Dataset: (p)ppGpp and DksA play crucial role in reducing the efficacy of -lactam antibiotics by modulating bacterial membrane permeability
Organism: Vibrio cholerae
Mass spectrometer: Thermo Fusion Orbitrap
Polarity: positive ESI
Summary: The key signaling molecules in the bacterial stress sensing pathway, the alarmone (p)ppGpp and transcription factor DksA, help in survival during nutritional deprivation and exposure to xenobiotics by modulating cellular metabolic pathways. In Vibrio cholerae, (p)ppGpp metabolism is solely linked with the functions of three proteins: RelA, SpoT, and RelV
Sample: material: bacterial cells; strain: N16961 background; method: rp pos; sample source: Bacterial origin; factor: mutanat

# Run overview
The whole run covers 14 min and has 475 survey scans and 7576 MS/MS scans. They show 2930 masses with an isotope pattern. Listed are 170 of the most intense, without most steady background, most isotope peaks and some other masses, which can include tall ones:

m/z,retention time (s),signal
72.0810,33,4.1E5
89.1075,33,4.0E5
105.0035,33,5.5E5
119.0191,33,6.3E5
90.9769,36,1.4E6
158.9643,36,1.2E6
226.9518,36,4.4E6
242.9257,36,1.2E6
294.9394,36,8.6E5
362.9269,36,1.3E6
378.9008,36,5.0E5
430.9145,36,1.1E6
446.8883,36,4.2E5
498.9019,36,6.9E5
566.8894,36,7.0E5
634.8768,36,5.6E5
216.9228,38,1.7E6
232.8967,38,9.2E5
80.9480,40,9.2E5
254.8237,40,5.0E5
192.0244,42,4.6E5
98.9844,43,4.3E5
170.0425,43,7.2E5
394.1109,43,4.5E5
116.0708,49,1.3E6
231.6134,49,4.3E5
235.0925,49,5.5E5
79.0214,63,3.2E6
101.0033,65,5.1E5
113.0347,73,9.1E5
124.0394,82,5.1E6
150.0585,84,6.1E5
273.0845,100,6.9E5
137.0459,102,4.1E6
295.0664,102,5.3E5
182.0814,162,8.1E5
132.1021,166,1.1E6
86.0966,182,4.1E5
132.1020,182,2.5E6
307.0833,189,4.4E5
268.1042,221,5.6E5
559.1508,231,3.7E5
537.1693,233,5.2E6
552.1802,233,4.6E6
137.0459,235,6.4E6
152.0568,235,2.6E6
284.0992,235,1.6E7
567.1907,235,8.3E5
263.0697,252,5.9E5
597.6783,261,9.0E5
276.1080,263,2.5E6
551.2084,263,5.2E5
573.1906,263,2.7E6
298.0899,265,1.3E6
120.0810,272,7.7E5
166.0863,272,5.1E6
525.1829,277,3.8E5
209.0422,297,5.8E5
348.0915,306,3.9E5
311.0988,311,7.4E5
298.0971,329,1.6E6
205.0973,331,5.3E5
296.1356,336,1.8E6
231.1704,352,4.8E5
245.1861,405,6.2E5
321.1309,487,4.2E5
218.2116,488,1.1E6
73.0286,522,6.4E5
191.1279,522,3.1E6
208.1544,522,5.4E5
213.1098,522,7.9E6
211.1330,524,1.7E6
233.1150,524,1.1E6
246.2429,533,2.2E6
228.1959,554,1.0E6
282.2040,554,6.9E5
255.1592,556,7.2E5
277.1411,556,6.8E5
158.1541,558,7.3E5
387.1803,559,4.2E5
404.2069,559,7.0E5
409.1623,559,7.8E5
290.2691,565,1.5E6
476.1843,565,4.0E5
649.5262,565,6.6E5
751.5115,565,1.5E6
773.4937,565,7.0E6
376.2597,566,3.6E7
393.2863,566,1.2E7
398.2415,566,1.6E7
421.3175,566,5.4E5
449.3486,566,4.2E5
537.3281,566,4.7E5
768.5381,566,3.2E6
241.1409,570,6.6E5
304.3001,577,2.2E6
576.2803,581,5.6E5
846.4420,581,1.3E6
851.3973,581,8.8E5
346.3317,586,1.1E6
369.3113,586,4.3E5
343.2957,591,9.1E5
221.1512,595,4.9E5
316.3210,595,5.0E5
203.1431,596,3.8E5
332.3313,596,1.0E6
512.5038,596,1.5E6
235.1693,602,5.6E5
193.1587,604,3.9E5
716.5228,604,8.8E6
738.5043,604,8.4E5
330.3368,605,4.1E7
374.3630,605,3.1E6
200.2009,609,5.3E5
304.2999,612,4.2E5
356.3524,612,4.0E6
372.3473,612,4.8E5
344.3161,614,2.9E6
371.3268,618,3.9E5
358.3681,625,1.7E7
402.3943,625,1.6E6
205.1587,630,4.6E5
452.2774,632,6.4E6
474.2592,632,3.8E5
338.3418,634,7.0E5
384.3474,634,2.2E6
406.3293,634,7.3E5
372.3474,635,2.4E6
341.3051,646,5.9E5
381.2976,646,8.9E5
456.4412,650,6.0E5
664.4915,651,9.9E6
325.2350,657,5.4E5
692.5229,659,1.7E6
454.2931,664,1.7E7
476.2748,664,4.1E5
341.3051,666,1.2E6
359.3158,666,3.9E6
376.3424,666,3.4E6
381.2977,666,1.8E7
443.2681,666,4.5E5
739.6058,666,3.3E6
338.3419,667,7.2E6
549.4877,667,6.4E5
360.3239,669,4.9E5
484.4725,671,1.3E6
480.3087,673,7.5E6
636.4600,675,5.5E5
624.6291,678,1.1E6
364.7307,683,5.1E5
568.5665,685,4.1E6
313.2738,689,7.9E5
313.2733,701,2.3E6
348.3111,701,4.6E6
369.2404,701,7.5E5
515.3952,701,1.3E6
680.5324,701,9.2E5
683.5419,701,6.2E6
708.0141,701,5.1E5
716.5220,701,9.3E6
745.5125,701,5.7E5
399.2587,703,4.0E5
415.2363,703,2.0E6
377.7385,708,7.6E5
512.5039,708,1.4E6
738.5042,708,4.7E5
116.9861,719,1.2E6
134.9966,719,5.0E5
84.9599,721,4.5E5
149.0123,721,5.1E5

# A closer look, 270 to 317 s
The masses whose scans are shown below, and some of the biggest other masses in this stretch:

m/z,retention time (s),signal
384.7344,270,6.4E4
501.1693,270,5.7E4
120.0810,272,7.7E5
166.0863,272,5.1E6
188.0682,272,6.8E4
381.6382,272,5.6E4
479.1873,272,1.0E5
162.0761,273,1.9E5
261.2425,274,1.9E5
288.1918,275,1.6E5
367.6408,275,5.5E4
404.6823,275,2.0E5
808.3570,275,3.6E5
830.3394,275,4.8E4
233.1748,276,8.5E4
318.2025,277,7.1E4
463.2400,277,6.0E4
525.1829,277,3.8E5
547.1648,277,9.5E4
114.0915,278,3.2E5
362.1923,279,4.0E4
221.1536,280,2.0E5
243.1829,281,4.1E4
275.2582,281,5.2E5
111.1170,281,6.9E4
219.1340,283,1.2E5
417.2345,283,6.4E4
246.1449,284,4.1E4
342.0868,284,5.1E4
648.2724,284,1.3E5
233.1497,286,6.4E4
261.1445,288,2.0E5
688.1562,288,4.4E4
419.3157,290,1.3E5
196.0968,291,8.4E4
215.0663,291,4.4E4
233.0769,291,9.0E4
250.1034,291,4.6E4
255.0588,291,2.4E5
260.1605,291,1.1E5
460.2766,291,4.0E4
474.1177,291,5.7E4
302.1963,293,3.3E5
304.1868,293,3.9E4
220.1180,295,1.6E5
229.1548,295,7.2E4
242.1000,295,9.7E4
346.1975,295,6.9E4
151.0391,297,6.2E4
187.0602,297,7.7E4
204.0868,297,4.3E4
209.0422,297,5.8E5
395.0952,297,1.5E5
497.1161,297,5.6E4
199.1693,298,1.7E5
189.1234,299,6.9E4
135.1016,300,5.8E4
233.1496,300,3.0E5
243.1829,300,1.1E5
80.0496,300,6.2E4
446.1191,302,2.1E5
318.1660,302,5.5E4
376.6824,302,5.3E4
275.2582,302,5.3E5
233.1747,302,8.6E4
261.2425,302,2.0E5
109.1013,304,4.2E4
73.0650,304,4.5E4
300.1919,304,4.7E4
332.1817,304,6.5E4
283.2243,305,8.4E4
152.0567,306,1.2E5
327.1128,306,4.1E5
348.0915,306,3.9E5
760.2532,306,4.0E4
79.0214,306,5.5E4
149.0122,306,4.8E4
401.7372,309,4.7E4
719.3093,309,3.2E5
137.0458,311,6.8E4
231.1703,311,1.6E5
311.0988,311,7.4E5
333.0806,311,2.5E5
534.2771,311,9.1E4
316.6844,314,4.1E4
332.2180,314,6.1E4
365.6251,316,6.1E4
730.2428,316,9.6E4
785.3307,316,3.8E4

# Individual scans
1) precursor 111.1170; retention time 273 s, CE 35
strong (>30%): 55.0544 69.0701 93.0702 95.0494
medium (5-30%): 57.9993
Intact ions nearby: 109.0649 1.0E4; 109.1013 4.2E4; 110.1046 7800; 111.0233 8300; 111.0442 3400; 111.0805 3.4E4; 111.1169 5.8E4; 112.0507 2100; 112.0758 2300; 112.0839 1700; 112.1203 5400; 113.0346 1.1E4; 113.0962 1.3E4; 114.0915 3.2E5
The ion is C8H15+. Estimated probability 1.00.
Peak assignments:
- 69.0701 = C5H9+ (loss of C3H6)
- 55.0544 = C4H7+ (loss of C4H8)

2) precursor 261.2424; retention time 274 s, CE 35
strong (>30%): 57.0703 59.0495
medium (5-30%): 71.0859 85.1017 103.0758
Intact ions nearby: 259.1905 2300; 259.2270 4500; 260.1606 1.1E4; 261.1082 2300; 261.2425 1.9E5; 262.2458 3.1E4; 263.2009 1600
C15H33O3+; most likely C15H32O3 as [M+H]+. No structure assigned. Estimated probability 0.97. Class: Organooxygen compounds.
Peak assignments:
- 103.0758 = C5H11O2+ (loss of C10H22O)
- 85.1017 = C6H13+ (loss of C9H20O3)
- 71.0859 = C5H11+ (loss of C10H22O3)
- 59.0495 = C3H7O+
- 57.0703 = C4H9+
Chance of each structure for C15H32O3 [M+H]+:
- 0.45 1-[2-(2-methoxyethoxy)ethoxy]decane, CCCCCCCCCCOCCOCCOC
- 0.55 none of these

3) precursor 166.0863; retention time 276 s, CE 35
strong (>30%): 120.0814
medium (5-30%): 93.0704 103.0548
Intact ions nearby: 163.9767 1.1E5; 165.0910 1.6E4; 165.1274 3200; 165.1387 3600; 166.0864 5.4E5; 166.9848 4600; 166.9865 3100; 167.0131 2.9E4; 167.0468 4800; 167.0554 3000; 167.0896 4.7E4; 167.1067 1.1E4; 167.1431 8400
Level 2: Phenylalanine | C9H11NO2 | [M+H]+ | NC(Cc1ccccc1)C(=O)O Isomers are not excluded. Belongs to Organic acids and derivatives / Carboxylic acids and derivatives.
Peak assignments:
- 120.0814 = C8H10N+ (loss of CH2O2)
- 103.0548 = C8H7+ (loss of CH5NO2)
- 93.0704 = C7H9+ (loss of C2H3NO2)

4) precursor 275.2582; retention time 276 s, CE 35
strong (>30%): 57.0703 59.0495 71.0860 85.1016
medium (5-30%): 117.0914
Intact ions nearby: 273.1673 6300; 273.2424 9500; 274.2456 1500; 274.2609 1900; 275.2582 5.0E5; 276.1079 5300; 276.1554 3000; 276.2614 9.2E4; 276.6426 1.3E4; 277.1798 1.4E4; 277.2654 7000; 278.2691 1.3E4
C16H35O3+; most likely C16H34O3 as [M+H]+. No structure assigned. Estimated probability 0.99.
Peak assignments:
- 117.0914 = C6H13O2+ (loss of C10H22O)
- 85.1016 = C6H13+ (loss of C10H22O3)
- 71.0860 = C5H11+
- 59.0495 = C3H7O+
- 57.0703 = C4H9+
Chance of each structure for C16H34O3 [M+H]+:
- 0.11 1-(1-decoxypropan-2-yloxy)propan-2-ol, CCCCCCCCCCOCC(C)OCC(C)O
- 0.08 CC(C)CCCC(C)CCOCC(C)OCC(C)O (in silico)
- 0.81 none of these

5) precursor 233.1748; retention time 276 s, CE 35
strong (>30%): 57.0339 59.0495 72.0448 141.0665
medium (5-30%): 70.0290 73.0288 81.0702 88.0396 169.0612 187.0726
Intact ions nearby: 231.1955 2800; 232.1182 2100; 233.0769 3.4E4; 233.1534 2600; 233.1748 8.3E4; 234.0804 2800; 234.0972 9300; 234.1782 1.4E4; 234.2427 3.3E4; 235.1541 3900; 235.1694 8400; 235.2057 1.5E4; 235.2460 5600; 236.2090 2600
The ion is C12H25O4+. Estimated probability 0.92.
Peak assignments:
- 81.0702 = C6H9+
- 73.0288 = C3H5O2+ (loss of C9H20O2)
- 59.0495 = C3H7O+ (loss of C9H18O3)
- 57.0339 = C3H5O+ (loss of C9H20O3)

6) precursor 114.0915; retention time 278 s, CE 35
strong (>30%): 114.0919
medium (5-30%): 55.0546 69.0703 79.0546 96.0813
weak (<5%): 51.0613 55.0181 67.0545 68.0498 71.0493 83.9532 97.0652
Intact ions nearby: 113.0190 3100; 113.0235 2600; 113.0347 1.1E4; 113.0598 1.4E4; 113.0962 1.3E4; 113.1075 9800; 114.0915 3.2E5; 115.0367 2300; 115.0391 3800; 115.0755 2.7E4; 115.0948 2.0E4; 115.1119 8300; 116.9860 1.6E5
The ion is C6H12NO+. Estimated probability 1.00.
Peak assignments:
- 114.0919 = precursor
- 97.0652 = C6H9O+ (loss of NH3)
- 96.0813 = C6H10N+ (loss of H2O)
- 79.0546 = C6H7+ (loss of H2O + NH3)
- 71.0493 = C4H7O+ (loss of C2H5N)
- 69.0703 = C5H9+ (loss of CH3NO)
- 68.0498 = C4H6N+ (loss of C2H6O)
- 67.0545 = C5H7+ (loss of CH5NO)
- 55.0546 = C4H7+ (loss of C2H5NO)
- 55.0181 = C3H3O+ (loss of C3H9N)

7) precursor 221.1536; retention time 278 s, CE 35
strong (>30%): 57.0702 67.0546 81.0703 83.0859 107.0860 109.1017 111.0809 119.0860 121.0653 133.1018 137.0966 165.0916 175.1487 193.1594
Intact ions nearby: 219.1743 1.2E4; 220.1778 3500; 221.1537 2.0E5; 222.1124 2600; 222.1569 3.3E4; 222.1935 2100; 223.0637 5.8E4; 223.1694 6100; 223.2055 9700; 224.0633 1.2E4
The ion is C14H21O2+. Estimated probability 1.00.
Peak assignments:
- 193.1594 = C13H21O+ (loss of CO)
- 175.1487 = C13H19+ (loss of CH2O2)
- 165.0916 = C10H13O2+ (loss of C4H8)
- 137.0966 = C9H13O+ (loss of C5H8O)
- 133.1018 = C10H13+ (loss of C4H8O2)
- 121.0653 = C8H9O+ (loss of C6H12O)
- 119.0860 = C9H11+ (loss of C5H10O2)
- 111.0809 = C7H11O+ (loss of C7H10O)
- 109.1017 = C8H13+ (loss of C6H8O2)
- 107.0860 = C8H11+ (loss of C6H10O2)
- 83.0859 = C6H11+ (loss of C8H10O2)
- 81.0703 = C6H9+ (loss of C8H12O2)
- 67.0546 = C5H7+ (loss of C9H14O2)
- 57.0702 = C4H9+ (loss of C10H12O2)

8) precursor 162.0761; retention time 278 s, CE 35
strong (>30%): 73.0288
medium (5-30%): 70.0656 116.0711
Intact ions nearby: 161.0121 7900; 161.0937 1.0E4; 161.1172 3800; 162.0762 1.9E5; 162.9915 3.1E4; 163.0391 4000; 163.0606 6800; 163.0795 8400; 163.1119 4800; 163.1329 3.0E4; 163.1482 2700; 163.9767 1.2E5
The ion is C6H12NO4+. Estimated probability 0.99.
Peak assignments:
- 116.0711 = C5H10NO2+ (loss of CH2O2)
- 73.0288 = C3H5O2+ (loss of C3H7NO2)
- 70.0656 = C4H8N+ (loss of C2H4O4)

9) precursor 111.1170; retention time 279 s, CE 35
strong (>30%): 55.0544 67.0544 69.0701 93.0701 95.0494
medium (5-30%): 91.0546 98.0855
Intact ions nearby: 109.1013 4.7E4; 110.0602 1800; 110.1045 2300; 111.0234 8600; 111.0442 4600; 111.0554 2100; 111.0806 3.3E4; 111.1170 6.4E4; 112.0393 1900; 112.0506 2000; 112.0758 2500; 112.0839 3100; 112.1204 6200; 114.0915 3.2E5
The ion is C8H15+. Estimated probability 1.00.
Peak assignments:
- 69.0701 = C5H9+ (loss of C3H6)
- 67.0544 = C5H7+ (loss of C3H8)
- 55.0544 = C4H7+ (loss of C4H8)

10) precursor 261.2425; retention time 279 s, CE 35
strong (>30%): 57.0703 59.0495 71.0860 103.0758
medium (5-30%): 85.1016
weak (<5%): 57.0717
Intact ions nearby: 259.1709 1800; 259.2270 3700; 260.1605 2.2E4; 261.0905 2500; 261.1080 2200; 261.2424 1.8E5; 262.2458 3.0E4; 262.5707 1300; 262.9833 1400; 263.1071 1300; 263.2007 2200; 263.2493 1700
C15H33O3+; most likely C15H32O3 as [M+H]+. No structure assigned. Estimated probability 0.97. Class: Organooxygen compounds.
Peak assignments:
- 103.0758 = C5H11O2+ (loss of C10H22O)
- 85.1016 = C6H13+ (loss of C9H20O3)
- 71.0860 = C5H11+ (loss of C10H22O3)
- 59.0495 = C3H7O+
- 57.0703 = C4H9+
Chance of each structure for C15H32O3 [M+H]+:
- 0.45 1-[2-(2-methoxyethoxy)ethoxy]decane, CCCCCCCCCCOCCOCCOC
- 0.55 none of these

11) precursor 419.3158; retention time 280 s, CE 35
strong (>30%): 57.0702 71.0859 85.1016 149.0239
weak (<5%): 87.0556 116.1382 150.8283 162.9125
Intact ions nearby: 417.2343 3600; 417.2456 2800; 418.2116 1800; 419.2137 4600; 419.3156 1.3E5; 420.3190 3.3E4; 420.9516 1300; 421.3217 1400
C26H43O4+ fits the precursor's mass; [M+H]+ of C26H42O4. Structure not assigned.
Peak assignments:
- 149.0239 = C8H5O3+
- 85.1016 = C6H13+
- 71.0859 = C5H11+
- 57.0702 = C4H9+

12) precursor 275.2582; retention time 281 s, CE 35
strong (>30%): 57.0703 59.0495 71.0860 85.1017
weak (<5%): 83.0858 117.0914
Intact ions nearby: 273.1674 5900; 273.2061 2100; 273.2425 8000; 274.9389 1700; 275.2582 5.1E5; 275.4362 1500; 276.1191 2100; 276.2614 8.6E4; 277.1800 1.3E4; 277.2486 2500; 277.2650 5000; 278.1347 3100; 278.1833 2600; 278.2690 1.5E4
C16H35O3+; most likely C16H34O3 as [M+H]+. No structure assigned. Estimated probability 0.99.
Peak assignments:
- 117.0914 = C6H13O2+ (loss of C10H22O)
- 85.1017 = C6H13+ (loss of C10H22O3)
- 83.0858 = C6H11+
- 71.0860 = C5H11+
- 59.0495 = C3H7O+
- 57.0703 = C4H9+
Chance of each structure for C16H34O3 [M+H]+:
- 0.11 1-(1-decoxypropan-2-yloxy)propan-2-ol, CCCCCCCCCCOCC(C)OCC(C)O
- 0.08 CC(C)CCCC(C)CCOCC(C)OCC(C)O (in silico)
- 0.81 none of these

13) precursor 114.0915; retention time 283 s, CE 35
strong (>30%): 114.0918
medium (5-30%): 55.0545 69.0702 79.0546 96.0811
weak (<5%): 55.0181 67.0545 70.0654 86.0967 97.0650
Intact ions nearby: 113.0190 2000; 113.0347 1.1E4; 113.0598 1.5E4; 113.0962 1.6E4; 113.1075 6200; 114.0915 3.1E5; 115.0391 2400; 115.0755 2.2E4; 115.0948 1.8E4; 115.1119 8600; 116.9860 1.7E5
The ion is C6H12NO+. Estimated probability 1.00.
Peak assignments:
- 114.0918 = precursor
- 97.0650 = C6H9O+ (loss of NH3)
- 96.0811 = C6H10N+ (loss of H2O)
- 86.0967 = C5H12N+ (loss of CO)
- 79.0546 = C6H7+ (loss of H2O + NH3)
- 70.0654 = C4H8N+ (loss of C2H4O)
- 69.0702 = C5H9+ (loss of CH3NO)
- 67.0545 = C5H7+ (loss of CH5NO)
- 55.0545 = C4H7+ (loss of C2H5NO)
- 55.0181 = C3H3O+ (loss of C3H9N)

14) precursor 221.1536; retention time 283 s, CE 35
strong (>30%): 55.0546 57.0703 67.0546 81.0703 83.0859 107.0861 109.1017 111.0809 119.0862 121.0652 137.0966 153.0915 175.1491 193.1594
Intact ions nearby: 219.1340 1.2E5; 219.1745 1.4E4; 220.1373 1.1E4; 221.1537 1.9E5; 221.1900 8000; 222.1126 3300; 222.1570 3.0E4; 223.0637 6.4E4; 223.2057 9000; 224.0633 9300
The ion is C14H21O2+. Estimated probability 1.00.
Peak assignments:
- 193.1594 = C13H21O+ (loss of CO)
- 175.1491 = C13H19+ (loss of CH2O2)
- 153.0915 = C9H13O2+ (loss of C5H8)
- 137.0966 = C9H13O+ (loss of C5H8O)
- 121.0652 = C8H9O+ (loss of C6H12O)
- 119.0862 = C9H11+ (loss of C5H10O2)
- 111.0809 = C7H11O+ (loss of C7H10O)
- 109.1017 = C8H13+ (loss of C6H8O2)
- 107.0861 = C8H11+ (loss of C6H10O2)
- 83.0859 = C6H11+ (loss of C8H10O2)
- 81.0703 = C6H9+ (loss of C8H12O2)
- 67.0546 = C5H7+ (loss of C9H14O2)
- 57.0703 = C4H9+ (loss of C10H12O2)
- 55.0546 = C4H7+ (loss of C10H14O2)

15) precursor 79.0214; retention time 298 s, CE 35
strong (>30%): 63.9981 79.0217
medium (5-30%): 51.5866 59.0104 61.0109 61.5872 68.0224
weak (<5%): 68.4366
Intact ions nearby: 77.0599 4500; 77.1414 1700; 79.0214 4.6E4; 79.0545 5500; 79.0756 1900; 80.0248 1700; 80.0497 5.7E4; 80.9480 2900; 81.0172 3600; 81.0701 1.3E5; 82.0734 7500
[M+H]+ of C2H6OS; probably Dimethyl sulfoxide, C[S+](C)[O-] or a near isomer. Estimated probability 0.81.
Peak assignments:
- 79.0217 = precursor
- 61.0109 = C2H5S+ (loss of H2O)
Chance of each structure for C2H6OS [M+H]+:
- 0.48 Dimethyl sulfoxide, C[S+](C)[O-]
- 0.11 2-Mercaptoethanol, OCCS
- 0.41 none of these

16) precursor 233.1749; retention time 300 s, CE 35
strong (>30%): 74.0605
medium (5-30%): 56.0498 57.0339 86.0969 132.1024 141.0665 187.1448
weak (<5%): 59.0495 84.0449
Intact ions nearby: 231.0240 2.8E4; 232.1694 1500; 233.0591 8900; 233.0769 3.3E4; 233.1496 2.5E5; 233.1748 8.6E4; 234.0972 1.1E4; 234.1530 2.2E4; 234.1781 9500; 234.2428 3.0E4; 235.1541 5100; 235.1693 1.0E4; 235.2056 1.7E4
Low-mass fragments fit 86.0969 C5H12N+, 57.0339 C3H5O+, 56.0498 C3H6N+. Often a marker: 86.0969 (leucine or isoleucine immonium); isomers are possible. The spectrum may be mixed.

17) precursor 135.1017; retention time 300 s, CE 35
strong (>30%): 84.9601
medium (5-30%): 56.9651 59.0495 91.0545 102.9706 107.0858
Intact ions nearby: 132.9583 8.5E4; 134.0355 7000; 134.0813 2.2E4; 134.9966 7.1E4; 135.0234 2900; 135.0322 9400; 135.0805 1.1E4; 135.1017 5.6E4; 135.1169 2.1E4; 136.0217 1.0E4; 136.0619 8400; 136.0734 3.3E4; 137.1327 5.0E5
Ion formula probably C6H15O3+. Some main peaks are unassigned, so the spectrum may be mixed. The spectrum may be mixed.

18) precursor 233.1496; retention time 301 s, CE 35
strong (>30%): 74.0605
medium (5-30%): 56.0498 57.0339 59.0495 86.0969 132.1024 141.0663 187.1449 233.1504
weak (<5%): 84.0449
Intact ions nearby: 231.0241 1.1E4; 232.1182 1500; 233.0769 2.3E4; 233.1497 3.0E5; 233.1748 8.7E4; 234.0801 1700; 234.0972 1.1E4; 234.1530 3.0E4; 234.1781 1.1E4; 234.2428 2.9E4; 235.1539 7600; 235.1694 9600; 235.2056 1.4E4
C10H21N2O4+; most likely C10H20N2O4 as [M+H]+. No structure assigned. Estimated probability 0.99. Class: Carboxylic acids and derivatives.
Peak assignments:
- 233.1504 = precursor
- 187.1449 = C9H19N2O2+ (loss of CH2O2)
- 132.1024 = C6H14NO2+ (loss of C4H7NO2)
- 86.0969 = C5H12N+ (loss of C5H9NO4)
- 84.0449 = C4H6NO+ (loss of C6H15NO3)
- 74.0605 = C3H8NO+ (loss of C7H13NO3)
- 59.0495 = C3H7O+ (loss of C7H14N2O3)
- 57.0339 = C3H5O+ (loss of C7H16N2O3)
- 56.0498 = C3H6N+ (loss of C7H15NO4)

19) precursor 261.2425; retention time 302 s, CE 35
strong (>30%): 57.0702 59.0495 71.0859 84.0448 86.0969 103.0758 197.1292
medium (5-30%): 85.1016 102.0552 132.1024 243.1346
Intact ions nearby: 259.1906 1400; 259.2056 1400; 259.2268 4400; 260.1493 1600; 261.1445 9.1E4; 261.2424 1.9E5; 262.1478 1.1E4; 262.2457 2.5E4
Low-mass fragments fit 103.0758 C5H11O2+, 85.1016 C6H13+, 71.0859 C5H11+, 59.0495 C3H7O+, 57.0702 C4H9+.

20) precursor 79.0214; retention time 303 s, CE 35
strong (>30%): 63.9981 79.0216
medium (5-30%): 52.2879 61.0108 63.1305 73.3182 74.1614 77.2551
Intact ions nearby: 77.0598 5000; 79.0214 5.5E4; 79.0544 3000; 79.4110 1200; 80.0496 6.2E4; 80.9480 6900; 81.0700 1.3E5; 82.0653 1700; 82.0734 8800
Dimethyl sulfoxide, C[S+](C)[O-]; C2H6OS, [M+H]+. No standard was run. Estimated probability 0.90.
Peak assignments:
- 79.0216 = precursor
- 61.0108 = C2H5S+ (loss of H2O)
Chance of each structure for C2H6OS [M+H]+:
- 0.90 Dimethyl sulfoxide, C[S+](C)[O-]
- 0.10 none of these

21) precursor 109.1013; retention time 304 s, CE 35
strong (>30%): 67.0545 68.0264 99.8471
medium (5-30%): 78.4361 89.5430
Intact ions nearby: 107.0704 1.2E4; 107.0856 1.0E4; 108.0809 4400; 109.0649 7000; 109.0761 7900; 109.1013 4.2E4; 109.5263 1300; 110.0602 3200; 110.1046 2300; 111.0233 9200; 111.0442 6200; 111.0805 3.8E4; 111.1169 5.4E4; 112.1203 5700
The ion is C8H13+. This scan alone may not settle the call.

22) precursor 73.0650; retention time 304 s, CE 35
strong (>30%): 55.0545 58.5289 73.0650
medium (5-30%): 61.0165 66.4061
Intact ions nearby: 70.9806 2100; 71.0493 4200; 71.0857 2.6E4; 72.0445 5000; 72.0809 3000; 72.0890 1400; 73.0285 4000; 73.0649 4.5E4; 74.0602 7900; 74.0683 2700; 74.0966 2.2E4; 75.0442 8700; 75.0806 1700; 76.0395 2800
The ion is C4H9O+. This scan alone may not settle the call. Estimated probability 0.98.
Peak assignments:
- 73.0650 = precursor
- 55.0545 = C4H7+ (loss of H2O)
Chance of each structure for C4H8O [M+H]+:
- 0.33 2-methylpropanal, CC(C)C=O
- 0.11 Butanone, CCC(C)=O
- 0.08 Butanal, CCCC=O
- 0.48 none of these

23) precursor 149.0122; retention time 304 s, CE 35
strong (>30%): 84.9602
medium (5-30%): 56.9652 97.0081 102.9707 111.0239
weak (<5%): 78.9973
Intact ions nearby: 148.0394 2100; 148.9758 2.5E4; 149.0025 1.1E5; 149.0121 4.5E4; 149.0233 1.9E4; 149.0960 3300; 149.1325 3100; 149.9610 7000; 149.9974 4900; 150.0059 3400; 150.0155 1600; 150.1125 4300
Probably not a sample metabolite as such: calcium adduct ion, CaC3H9O4+. Estimated probability 0.54. The spectrum may be mixed.

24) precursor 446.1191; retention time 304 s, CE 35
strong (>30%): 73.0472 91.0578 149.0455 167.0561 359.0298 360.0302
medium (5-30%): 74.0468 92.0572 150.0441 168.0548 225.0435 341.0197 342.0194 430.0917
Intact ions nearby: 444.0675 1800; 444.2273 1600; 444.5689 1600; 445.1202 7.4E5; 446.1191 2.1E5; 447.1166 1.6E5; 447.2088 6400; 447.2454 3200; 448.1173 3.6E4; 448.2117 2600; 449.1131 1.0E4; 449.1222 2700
Likely siloxane background ion. Estimated probability 0.95.

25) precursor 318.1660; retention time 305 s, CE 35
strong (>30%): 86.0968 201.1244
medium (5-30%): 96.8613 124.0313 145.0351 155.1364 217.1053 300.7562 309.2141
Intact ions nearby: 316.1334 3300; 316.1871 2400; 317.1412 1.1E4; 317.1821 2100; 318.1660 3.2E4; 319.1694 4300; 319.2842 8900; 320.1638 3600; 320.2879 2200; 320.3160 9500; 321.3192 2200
C13H24N3O6+; most likely C13H23N3O6 as [M+H]+. No structure assigned. Estimated probability 0.93. Class: Polypeptides. This scan alone may not settle the call.
Peak assignments:
- 201.1244 = C9H17N2O3+ (loss of C4H7NO3)
- 86.0968 = C5H12N+
Chance of each structure for C13H23N3O6 [M+H]+:
- 0.10 Asp-Ile-Ala, CCC(C)C(NC(=O)C(N)CC(=O)O)C(=O)NC(C)C(=O)O
- 0.10 Asp-Leu-Ala, CC(C)CC(NC(=O)C(N)CC(=O)O)C(=O)NC(C)C(=O)O
- 0.80 none of these

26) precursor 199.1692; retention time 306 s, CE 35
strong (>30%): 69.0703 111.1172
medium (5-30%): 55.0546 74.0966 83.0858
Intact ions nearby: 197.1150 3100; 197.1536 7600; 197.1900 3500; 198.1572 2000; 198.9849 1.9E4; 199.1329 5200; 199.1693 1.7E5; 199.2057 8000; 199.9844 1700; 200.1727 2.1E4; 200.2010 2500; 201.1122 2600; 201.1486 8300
C12H23O2+; most likely C12H22O2 as [M+H]+. No structure assigned. Estimated probability 0.88.
Peak assignments:
- 111.1172 = C8H15+ (loss of C4H8O2)
- 83.0858 = C6H11+ (loss of C6H12O2)
- 69.0703 = C5H9+ (loss of C7H14O2)
- 55.0546 = C4H7+ (loss of C8H16O2)

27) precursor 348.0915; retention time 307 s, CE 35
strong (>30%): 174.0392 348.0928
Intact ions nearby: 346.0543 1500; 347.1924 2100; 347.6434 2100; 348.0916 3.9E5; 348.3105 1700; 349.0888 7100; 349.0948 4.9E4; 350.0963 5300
Ion formula probably C12H15N5NaO6+. This ion alone may not settle the call. Estimated probability 0.85.
Peak assignments:
- 348.0928 = precursor
- 174.0392 = C5H5N5NaO+ (loss of C7H10O5)

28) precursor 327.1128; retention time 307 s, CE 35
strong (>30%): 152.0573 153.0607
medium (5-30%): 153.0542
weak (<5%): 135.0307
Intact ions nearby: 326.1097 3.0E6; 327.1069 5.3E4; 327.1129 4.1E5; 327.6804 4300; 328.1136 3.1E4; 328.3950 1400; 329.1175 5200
Ion formula probably C12H16N5O6+. What was isolated is the M+1 isotope of that ion. Estimated probability 0.85.

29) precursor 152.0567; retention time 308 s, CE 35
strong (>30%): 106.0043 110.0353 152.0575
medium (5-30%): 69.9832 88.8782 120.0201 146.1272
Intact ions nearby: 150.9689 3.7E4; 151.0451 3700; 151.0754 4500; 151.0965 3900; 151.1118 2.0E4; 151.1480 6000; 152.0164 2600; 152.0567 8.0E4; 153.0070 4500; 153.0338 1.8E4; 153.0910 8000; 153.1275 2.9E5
The ion is C5H6N5O+.

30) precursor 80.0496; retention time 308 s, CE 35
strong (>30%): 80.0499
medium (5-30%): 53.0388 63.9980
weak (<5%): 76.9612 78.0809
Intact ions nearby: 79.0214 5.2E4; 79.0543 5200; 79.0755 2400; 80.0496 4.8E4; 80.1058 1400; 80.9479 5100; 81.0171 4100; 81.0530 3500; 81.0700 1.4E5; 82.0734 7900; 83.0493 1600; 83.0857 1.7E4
The ion is C5H6N+.

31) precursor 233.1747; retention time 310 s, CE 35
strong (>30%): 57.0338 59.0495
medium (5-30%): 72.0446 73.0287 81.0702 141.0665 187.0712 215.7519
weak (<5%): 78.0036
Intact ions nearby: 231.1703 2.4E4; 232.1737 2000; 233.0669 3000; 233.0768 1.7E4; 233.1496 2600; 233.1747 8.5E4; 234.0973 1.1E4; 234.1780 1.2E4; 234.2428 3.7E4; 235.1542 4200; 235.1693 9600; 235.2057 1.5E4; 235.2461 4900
The ion is C12H25O4+. Estimated probability 0.92.
Peak assignments:
- 81.0702 = C6H9+
- 73.0287 = C3H5O2+ (loss of C9H20O2)
- 59.0495 = C3H7O+ (loss of C9H18O3)
- 57.0338 = C3H5O+ (loss of C9H20O3)

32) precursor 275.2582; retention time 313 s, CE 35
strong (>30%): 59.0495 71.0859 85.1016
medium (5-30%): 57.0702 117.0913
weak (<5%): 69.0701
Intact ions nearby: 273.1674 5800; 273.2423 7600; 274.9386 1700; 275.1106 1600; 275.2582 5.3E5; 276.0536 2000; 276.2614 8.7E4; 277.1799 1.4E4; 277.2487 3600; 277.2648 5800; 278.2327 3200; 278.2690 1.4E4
C16H35O3+; most likely C16H34O3 as [M+H]+. No structure assigned. Estimated probability 0.99.
Peak assignments:
- 117.0913 = C6H13O2+ (loss of C10H22O)
- 85.1016 = C6H13+ (loss of C10H22O3)
- 71.0859 = C5H11+
- 69.0701 = C5H9+
- 59.0495 = C3H7O+
- 57.0702 = C4H9+
Chance of each structure for C16H34O3 [M+H]+:
- 0.11 1-(1-decoxypropan-2-yloxy)propan-2-ol, CCCCCCCCCCOCC(C)OCC(C)O
- 0.08 CC(C)CCCC(C)CCOCC(C)OCC(C)O (in silico)
- 0.81 none of these

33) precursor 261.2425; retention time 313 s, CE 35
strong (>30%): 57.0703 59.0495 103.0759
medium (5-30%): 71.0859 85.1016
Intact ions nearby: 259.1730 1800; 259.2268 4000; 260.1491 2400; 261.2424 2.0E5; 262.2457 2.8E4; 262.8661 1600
C15H33O3+; most likely C15H32O3 as [M+H]+. No structure assigned. Estimated probability 0.97. Class: Organooxygen compounds.
Peak assignments:
- 103.0759 = C5H11O2+ (loss of C10H22O)
- 85.1016 = C6H13+ (loss of C9H20O3)
- 71.0859 = C5H11+ (loss of C10H22O3)
- 59.0495 = C3H7O+
- 57.0703 = C4H9+
Chance of each structure for C15H32O3 [M+H]+:
- 0.45 1-[2-(2-methoxyethoxy)ethoxy]decane, CCCCCCCCCCOCCOCCOC
- 0.55 none of these

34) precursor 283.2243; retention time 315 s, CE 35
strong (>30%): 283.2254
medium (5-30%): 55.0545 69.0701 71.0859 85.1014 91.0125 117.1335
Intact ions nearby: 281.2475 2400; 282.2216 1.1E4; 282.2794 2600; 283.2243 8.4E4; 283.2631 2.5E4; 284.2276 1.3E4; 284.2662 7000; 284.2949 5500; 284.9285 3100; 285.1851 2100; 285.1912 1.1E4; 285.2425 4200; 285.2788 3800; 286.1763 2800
C15H32NaO3+; most likely C15H32O3 as [M+Na]+. No structure assigned. Estimated probability 0.90. Class: Organooxygen compounds. This ion alone may not settle the call.
Peak assignments:
- 283.2254 = precursor
- 85.1014 = C6H13+ (loss of C9H19NaO3)
- 71.0859 = C5H11+
- 69.0701 = C5H9+
- 55.0545 = C4H7+

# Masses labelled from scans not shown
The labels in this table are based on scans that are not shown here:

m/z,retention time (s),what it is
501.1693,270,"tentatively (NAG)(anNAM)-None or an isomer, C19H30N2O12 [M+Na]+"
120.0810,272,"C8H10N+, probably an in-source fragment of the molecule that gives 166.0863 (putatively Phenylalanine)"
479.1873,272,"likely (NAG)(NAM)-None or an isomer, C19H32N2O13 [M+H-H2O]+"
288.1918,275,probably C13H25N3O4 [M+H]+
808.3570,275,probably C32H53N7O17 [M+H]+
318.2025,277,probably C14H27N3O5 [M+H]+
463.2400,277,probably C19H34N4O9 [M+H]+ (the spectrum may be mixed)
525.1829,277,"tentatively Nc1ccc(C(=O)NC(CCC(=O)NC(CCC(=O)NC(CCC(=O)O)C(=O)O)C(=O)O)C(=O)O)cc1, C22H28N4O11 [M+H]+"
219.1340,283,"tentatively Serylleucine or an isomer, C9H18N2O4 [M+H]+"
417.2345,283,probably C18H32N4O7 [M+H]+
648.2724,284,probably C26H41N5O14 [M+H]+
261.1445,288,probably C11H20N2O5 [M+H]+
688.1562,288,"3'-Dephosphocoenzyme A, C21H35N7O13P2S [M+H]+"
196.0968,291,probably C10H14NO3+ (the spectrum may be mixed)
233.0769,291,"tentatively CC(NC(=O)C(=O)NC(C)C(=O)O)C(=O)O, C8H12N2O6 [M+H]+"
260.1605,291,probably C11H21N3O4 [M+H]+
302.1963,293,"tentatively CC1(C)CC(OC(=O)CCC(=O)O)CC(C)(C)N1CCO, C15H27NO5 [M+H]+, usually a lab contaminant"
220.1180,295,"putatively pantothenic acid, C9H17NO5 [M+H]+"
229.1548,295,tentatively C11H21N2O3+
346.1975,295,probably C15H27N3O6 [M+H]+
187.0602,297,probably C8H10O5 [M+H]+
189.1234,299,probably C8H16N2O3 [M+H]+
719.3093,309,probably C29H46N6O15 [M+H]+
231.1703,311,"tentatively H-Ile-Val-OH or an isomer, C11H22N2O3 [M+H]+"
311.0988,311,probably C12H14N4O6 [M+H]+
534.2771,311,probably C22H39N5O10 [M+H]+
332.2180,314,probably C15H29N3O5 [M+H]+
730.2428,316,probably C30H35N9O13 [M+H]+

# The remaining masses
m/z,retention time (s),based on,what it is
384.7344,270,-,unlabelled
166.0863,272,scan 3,"putatively Phenylalanine, C9H11NO2 [M+H]+"
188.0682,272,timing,probably [M+Na]+ of the molecule that gives 166.0863 (putatively Phenylalanine)
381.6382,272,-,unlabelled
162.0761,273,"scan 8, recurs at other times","C6H12NO4+ (perhaps background, or a peak's tail)"
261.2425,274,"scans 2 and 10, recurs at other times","probably C15H32O3 [M+H]+ (perhaps background, or a peak's tail)"
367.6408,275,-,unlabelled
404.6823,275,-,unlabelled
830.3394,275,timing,probably [M+Na]+ of the molecule that gives 808.3570 (C32H53N7O17)
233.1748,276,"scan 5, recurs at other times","C12H25O4+ (perhaps background, or a peak's tail)"
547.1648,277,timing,probably [M+Na]+ of the molecule that gives 525.1829 (C22H28N4O11)
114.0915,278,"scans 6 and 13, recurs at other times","C6H12NO+ (perhaps background, or a peak's tail)"
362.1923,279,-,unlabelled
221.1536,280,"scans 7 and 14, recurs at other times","C14H21O2+ (perhaps background, or a peak's tail)"
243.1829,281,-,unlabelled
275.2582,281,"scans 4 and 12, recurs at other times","probably C16H34O3 [M+H]+ (perhaps background, or a peak's tail)"
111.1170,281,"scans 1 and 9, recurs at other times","C8H15+ (perhaps background, or a peak's tail)"
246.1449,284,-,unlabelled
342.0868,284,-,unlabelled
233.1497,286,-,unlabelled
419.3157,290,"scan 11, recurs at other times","probably C26H42O4 [M+H]+ (perhaps background, or a peak's tail)"
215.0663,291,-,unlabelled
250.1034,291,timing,probably [M+NH4]+ of the molecule that gives 233.0769 (tentatively CC(NC(=O)C(=O)NC(C)C(=O)O)C(=O)O)
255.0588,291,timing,probably [M+Na]+ of the molecule that gives 233.0769 (tentatively CC(NC(=O)C(=O)NC(C)C(=O)O)C(=O)O)
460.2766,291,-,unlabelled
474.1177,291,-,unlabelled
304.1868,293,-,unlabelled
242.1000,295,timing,probably [M+Na]+ of the molecule that gives 220.1180 (putatively pantothenic acid)
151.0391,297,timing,probably [M+H-2H2O]+ of the molecule that gives 187.0602 (C8H10O5)
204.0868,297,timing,probably [M+NH4]+ of the molecule that gives 187.0602 (C8H10O5)
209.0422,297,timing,probably [M+Na]+ of the molecule that gives 187.0602 (C8H10O5)
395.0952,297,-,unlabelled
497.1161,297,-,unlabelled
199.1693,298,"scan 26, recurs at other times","probably C12H22O2 [M+H]+ (perhaps background, or a peak's tail)"
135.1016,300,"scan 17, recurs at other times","tentatively C6H15O3+ (the spectrum may be mixed) (perhaps background, or a peak's tail)"
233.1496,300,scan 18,probably C10H20N2O4 [M+H]+
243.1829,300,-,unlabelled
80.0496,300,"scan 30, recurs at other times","probably C5H6N+ (perhaps background, or a peak's tail)"
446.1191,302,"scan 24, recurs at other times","probably a siloxane background ion (perhaps background, or a peak's tail)"
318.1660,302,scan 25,probably C13H23N3O6 [M+H]+
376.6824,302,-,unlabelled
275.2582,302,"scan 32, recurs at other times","probably C16H34O3 [M+H]+ (perhaps background, or a peak's tail)"
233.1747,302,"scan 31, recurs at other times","C12H25O4+ (perhaps background, or a peak's tail)"
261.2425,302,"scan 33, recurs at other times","probably C15H32O3 [M+H]+ (perhaps background, or a peak's tail)"
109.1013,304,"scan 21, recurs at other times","probably C8H13+ (perhaps background, or a peak's tail)"
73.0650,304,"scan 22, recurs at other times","probably C4H9O+ (perhaps background, or a peak's tail)"
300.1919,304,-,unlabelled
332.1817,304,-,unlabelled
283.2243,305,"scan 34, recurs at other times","probably C15H32O3 [M+Na]+ (perhaps background, or a peak's tail)"
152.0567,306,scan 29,probably C5H6N5O+
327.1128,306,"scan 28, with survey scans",probably an isotope peak of 326.1097
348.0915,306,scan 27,tentatively C12H15N5NaO6+
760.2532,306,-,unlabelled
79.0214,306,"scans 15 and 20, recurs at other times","likely Dimethyl sulfoxide or an isomer, C2H6OS [M+H]+, usually a lab contaminant (perhaps background, or a peak's tail)"
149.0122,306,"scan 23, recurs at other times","probably a calcium adduct ion (perhaps background, or a peak's tail)"
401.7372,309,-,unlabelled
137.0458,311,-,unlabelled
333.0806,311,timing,probably [M+Na]+ of the molecule that gives 311.0988 (C12H14N4O6)
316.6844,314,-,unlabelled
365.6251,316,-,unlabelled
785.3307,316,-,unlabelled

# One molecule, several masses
- At 272 s, 3 masses probably come from one molecule, putatively Phenylalanine (C9H11NO2): 166.0863 [M+H]+, 188.0682 [M+Na]+ and 120.0810 fragment.
- At 275 s, 2 masses probably come from one molecule, C32H53N7O17: 808.3570 [M+H]+ and 830.3394 [M+Na]+.
- At 277 s, 2 masses probably come from one molecule, tentatively Nc1ccc(C(=O)NC(CCC(=O)NC(CCC(=O)NC(CCC(=O)O)C(=O)O)C(=O)O)C(=O)O)cc1 (C22H28N4O11): 525.1829 [M+H]+ and 547.1648 [M+Na]+.
- At 291 s, 3 masses probably come from one molecule, tentatively CC(NC(=O)C(=O)NC(C)C(=O)O)C(=O)O (C8H12N2O6): 233.0769 [M+H]+, 255.0588 [M+Na]+ and 250.1034 [M+NH4]+.
- At 295 s, 2 masses probably come from one molecule, putatively pantothenic acid (C9H17NO5): 220.1180 [M+H]+ and 242.1000 [M+Na]+.
- At 297 s, 4 masses probably come from one molecule, C8H10O5: 187.0602 [M+H]+, 209.0422 [M+Na]+, 204.0868 [M+NH4]+ and 151.0391 [M+H-2H2O]+.
- At 311 s, 2 masses probably come from one molecule, C12H14N4O6: 311.0988 [M+H]+ and 333.0806 [M+Na]+.